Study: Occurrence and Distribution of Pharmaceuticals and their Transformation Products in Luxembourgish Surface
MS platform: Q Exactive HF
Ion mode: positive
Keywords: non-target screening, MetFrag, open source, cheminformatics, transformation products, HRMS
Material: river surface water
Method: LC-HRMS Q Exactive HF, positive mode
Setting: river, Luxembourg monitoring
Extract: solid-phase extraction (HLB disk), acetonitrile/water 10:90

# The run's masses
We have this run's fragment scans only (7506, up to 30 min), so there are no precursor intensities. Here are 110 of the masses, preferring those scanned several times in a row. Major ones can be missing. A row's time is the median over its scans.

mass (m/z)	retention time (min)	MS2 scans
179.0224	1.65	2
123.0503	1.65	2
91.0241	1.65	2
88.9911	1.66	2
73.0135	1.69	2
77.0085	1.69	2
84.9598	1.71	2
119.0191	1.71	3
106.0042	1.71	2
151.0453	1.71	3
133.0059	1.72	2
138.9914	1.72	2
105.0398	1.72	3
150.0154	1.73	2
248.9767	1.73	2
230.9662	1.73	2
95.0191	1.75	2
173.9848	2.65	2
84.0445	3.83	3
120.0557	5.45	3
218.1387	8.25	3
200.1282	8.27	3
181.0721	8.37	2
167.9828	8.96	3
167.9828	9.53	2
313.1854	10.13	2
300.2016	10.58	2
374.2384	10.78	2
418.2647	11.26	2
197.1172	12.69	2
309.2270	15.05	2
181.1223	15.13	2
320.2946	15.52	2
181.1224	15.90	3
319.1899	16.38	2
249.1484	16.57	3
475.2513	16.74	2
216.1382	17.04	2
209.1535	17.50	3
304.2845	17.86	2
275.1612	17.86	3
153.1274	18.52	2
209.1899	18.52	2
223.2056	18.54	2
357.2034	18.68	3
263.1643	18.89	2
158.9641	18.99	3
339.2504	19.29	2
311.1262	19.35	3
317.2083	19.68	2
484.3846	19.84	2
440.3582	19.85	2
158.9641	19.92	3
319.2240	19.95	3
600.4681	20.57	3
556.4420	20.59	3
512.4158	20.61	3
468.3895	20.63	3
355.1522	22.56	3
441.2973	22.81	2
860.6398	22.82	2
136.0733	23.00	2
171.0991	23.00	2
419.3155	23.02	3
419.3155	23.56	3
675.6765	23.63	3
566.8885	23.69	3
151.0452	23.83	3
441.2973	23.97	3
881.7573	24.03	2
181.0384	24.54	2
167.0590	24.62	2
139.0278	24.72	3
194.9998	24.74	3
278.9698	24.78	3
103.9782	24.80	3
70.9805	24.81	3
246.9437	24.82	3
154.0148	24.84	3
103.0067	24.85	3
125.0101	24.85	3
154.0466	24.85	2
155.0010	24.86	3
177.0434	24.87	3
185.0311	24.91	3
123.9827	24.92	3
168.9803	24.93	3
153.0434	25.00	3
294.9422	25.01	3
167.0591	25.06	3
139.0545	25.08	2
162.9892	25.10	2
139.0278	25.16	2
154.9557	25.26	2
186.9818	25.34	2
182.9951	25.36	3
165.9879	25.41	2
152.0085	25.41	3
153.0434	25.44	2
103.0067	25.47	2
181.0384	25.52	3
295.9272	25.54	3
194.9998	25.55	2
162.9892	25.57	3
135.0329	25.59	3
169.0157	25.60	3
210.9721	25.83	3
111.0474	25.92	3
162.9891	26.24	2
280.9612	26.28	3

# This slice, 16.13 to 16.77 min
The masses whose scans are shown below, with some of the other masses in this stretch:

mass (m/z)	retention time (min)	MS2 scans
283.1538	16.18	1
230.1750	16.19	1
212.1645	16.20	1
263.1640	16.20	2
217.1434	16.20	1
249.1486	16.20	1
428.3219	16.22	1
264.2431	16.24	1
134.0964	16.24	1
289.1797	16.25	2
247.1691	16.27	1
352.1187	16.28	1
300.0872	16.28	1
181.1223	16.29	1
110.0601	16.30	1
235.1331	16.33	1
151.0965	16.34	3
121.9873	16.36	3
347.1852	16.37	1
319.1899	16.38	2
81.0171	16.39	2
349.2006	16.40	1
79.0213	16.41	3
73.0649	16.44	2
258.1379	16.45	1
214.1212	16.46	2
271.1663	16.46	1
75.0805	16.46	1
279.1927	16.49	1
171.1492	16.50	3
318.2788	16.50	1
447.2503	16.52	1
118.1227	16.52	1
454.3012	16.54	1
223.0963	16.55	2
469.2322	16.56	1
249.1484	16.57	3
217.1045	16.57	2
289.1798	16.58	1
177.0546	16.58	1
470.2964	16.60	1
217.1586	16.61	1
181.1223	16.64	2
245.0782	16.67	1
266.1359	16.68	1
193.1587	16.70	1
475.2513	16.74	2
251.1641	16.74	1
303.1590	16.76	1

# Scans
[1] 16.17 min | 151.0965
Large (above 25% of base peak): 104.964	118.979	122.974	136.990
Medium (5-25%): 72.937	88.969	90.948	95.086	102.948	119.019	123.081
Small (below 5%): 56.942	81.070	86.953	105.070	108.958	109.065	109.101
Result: Ion C6H15O4+, likely [M+H]+ of C6H14O4; structure open. Some main peaks are unassigned, so the spectrum may be mixed.

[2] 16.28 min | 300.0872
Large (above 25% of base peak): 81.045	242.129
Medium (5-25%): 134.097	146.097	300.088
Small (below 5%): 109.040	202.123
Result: Fragments with one fitting formula: 146.097 C10H12N+, 81.045 C4H5N2+. No formula scored well. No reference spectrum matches.

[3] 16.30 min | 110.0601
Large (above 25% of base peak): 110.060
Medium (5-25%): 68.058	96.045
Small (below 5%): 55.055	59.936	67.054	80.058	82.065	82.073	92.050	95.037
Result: Neutral losses: H2O to 92.050, CO to 82.065, HNCO to 67.054. Assigned product ions: 96.045 C5H6NO+, 92.050 C6H6N+, 82.065 C5H8N+, 67.054 C5H7+. Ion C6H8NO+, likely [M+H]+ of C6H7NO; structure open. (p = 0.85).
Possible structures (probability): 27% 1-Methyl-2-pyridone, Cn1ccccc1=O as [M+H]+; 4% 1-methylpyridin-1-ium-3-ol, C[n+]1cccc(O)c1 as [M]+; 69% not listed

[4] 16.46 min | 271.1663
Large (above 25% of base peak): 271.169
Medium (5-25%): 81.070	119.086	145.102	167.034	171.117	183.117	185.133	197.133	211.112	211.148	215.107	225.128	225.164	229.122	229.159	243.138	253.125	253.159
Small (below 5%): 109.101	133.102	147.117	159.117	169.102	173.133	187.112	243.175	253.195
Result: Fragments with one fitting formula: 159.117 C12H15+, 145.102 C11H13+, 133.102 C10H13+, 119.086 C9H11+, 81.070 C6H9+. No formula scored well. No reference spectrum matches.

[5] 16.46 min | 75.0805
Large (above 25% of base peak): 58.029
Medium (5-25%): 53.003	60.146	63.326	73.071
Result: Ion C4H11O+, likely [M+H]+ of C4H10O; structure open.

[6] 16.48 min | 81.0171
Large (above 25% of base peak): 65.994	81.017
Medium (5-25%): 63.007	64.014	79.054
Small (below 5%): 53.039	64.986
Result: Neutral losses: H2O to 63.007. No formula scored well. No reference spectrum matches.

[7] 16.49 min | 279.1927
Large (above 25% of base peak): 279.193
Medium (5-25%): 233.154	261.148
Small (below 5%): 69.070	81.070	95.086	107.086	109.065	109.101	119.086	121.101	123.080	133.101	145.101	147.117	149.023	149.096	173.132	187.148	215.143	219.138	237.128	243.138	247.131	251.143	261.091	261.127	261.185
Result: Fragments with one fitting formula: 109.101 C8H13+, 95.086 C7H11+, 81.070 C6H9+, 69.070 C5H9+. No formula scored well. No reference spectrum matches.

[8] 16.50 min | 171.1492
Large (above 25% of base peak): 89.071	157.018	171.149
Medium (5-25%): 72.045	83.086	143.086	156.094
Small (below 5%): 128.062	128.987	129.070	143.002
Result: Tentatively 3-Cyclohexyl-1,1-dimethylurea, CN(C)C(=O)NC1CCCCC1 (C9H18N2O, [M+H]+). (p = 0.51).
Possible structures for C9H18N2O [M+H]+ (probability): 51% 3-Cyclohexyl-1,1-dimethylurea, CN(C)C(=O)NC1CCCCC1; 49% not listed

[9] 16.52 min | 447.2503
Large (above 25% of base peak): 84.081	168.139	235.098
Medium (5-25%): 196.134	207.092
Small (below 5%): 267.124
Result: Fragment formulas: 235.098 C14H11N4+, 207.092 C14H11N2+, 196.134 C11H18NO2+, 168.139 C10H18NO+, 84.081 C5H10N+. [M+H]+ of C25H30N6O2, probably CCCCC(=O)NC1(C(=O)NCc2ccc(-c3ccccc3-c3nn[nH]n3)cc2)CCCC1. (p = 0.76).
Possible structures for C25H30N6O2 [M+H]+ (probability): 76% CCCCC(=O)NC1(C(=O)NCc2ccc(-c3ccccc3-c3nn[nH]n3)cc2)CCCC1; 24% not listed

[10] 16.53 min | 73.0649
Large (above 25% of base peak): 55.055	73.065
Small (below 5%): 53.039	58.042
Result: Neutral losses: H2O to 55.055. Ion C4H9O+, likely [M+H]+ of C4H8O; structure open. (p = 0.95). Likely class: Organooxygen compounds.
Possible structures for C4H8O [M+H]+ (probability): 29% Butanone, CCC(C)=O; 11% 2-methylpropanal, CC(C)C=O; 60% not listed

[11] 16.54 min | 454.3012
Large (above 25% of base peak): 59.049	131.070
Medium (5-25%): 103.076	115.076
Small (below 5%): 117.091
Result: Fragment formulas: 131.070 C6H11O3+, 103.076 C5H11O2+, 59.049 C3H7O+. Best ion formula, uncertain: C21H44NO9+. (p = 0.64)

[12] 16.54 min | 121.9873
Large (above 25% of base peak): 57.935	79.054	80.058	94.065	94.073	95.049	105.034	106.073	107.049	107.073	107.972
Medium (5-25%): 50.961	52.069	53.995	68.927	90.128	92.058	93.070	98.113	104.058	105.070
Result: No formula scored well. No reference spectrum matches.

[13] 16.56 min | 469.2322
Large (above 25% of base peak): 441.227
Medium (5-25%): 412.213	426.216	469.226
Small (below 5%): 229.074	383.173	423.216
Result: Appears at about the same time as scan 9, and together they fit one molecule, C25H30N6O2, as [M+H]+ there and [M+Na]+ here. The ion is then C25H30N6NaO2+.

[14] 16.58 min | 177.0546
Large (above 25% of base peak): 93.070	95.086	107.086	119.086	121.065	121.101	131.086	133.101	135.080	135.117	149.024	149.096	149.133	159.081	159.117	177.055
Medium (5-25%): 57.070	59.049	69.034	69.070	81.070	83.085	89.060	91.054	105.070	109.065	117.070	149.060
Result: Neutral losses: CO to 149.060, C2H4 to 149.024, C3H2O3 to 91.054. Fragment formulas: 149.060 C9H9O2+, 149.024 C8H5O3+, 121.065 C8H9O+, 105.070 C8H9+, 93.070 C7H9+, 91.054 C7H7+. Best ion formula, uncertain: C10H9O3+.

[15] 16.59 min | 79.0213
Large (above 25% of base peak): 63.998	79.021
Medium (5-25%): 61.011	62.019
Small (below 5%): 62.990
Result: Neutral losses: H2O to 61.011. C2H6OS, seen as [M+H]+; assigned to Dimethyl sulfoxide, C[S+](C)[O-]. (p = 0.90).
Possible structures for C2H6OS [M+H]+ (probability): 90% Dimethyl sulfoxide, C[S+](C)[O-]; 10% not listed

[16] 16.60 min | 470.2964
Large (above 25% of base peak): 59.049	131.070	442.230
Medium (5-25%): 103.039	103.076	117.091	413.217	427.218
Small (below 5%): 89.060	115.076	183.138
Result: Fragments: 131.070 C6H11O3+, 59.049 C3H7O+. Ion C21H44NO10+, likely [M+NH4]+ of C21H40O10; structure open. (p = 0.79)

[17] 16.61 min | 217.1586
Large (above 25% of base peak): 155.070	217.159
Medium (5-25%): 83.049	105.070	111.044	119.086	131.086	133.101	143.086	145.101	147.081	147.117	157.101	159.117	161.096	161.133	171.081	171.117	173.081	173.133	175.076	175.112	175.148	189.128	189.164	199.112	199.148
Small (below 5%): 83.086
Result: Neutral losses: H2O to 199.148, C2H4 to 189.128, C3H6 to 175.112, C2H6O to 171.117. Assigned product ions: 199.148 C15H19+, 171.117 C13H15+, 157.101 C12H13+. Composition C15H21O+; not identified further. (p = 1.00)

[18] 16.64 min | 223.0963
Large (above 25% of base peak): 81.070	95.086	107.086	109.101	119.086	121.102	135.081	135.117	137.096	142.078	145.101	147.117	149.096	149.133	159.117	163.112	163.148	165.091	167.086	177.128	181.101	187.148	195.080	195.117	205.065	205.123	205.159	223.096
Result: Neutral losses: C2H2O3 to 149.096, C3H2O3 to 137.096. Ion C12H15O4+, likely [M+H]+ of C12H14O4; structure open. A better scan would help confirm this. (p = 0.77)

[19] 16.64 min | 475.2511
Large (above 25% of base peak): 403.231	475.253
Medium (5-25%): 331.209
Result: Ion C21H40NaO10+, likely [M+Na]+ of C21H40O10; structure open. (p = 0.84)

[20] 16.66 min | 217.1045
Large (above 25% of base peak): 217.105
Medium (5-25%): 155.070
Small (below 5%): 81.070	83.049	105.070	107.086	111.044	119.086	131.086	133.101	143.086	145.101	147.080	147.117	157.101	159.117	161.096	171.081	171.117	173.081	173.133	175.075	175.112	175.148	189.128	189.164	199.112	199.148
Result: Fragments with one fitting formula: 171.117 C13H15+, 159.117 C12H15+, 157.101 C12H13+, 131.086 C10H11+, 119.086 C9H11+. No formula scored well. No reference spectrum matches.

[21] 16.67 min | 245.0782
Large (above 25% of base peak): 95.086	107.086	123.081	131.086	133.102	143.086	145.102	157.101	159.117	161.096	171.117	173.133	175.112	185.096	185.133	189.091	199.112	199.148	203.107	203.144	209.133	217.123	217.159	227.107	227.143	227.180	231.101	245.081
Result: Composition C12H14NaO4+; not identified further. Another ion of the same compound would help confirm this.

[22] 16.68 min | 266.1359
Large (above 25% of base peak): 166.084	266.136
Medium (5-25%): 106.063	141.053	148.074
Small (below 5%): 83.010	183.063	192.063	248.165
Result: Assigned ions: 192.063 C8H11NNaO3+, 166.084 C7H13NNaO2+, 148.074 C7H11NNaO+, 141.053 C5H10NaO3+, 106.063 C5H9NNa+, 83.010 C2H4NaO2+. [M+Na]+ of C12H21NO4; a weak lead is Icaridin acid, CCC(C)OC(=O)N1CCCCC1CC(=O)O or something close to it. (p = 0.58)

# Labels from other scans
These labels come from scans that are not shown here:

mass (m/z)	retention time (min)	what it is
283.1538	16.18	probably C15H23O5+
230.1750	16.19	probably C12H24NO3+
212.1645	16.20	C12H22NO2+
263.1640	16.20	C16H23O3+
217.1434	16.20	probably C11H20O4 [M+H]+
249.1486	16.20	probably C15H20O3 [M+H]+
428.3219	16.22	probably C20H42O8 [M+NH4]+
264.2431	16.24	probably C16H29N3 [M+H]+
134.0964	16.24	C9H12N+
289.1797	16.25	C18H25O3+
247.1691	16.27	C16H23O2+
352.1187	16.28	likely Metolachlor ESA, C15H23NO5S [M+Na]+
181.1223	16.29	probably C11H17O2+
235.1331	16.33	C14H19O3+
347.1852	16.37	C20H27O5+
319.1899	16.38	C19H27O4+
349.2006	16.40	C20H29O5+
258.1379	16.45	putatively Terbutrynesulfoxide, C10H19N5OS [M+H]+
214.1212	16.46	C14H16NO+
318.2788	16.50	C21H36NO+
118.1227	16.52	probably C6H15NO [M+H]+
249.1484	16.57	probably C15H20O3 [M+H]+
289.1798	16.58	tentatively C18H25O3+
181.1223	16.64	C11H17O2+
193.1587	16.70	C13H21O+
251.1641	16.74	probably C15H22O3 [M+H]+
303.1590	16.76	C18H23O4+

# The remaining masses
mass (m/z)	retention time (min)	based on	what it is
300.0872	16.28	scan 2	unlabelled
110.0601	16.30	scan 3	probably C6H7NO [M+H]+
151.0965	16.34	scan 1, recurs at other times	probably C6H14O4 [M+H]+ (the spectrum may be mixed) (perhaps background, or a peak's tail)
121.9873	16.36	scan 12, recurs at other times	unlabelled (perhaps background, or a peak's tail)
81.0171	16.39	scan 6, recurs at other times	unlabelled (perhaps background, or a peak's tail)
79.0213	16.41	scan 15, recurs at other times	Dimethyl sulfoxide, C2H6OS [M+H]+, usually a lab contaminant (perhaps background, or a peak's tail)
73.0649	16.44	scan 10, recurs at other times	probably C4H8O [M+H]+ (perhaps background, or a peak's tail)
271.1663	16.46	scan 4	unlabelled
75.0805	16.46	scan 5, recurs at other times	probably C4H10O [M+H]+ (perhaps background, or a peak's tail)
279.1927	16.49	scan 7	unlabelled
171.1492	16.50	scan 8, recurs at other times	tentatively 3-Cyclohexyl-1,1-dimethylurea, C9H18N2O [M+H]+ (perhaps background, or a peak's tail)
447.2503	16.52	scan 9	likely CCCCC(=O)NC1(C(=O)NCc2ccc(-c3ccccc3-c3nn[nH]n3)cc2)CCCC1, C25H30N6O2 [M+H]+
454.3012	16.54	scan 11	tentatively C21H44NO9+
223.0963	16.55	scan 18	probably C12H14O4 [M+H]+
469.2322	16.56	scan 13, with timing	probably [M+Na]+ of the molecule that gives 447.2503 (C25H30N6O2)
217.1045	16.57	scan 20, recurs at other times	unlabelled (perhaps background, or a peak's tail)
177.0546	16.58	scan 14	tentatively C10H9O3+
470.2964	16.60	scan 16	probably C21H40O10 [M+NH4]+
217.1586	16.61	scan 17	C15H21O+
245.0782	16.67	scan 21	probably C12H14NaO4+
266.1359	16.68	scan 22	tentatively Icaridin acid or an isomer, C12H21NO4 [M+Na]+
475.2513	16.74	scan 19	probably C21H40O10 [M+Na]+

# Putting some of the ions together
- At 16.52 min, 2 masses probably come from one molecule, likely CCCCC(=O)NC1(C(=O)NCc2ccc(-c3ccccc3-c3nn[nH]n3)cc2)CCCC1 (C25H30N6O2): 447.2503 [M+H]+ and 469.2322 [M+Na]+.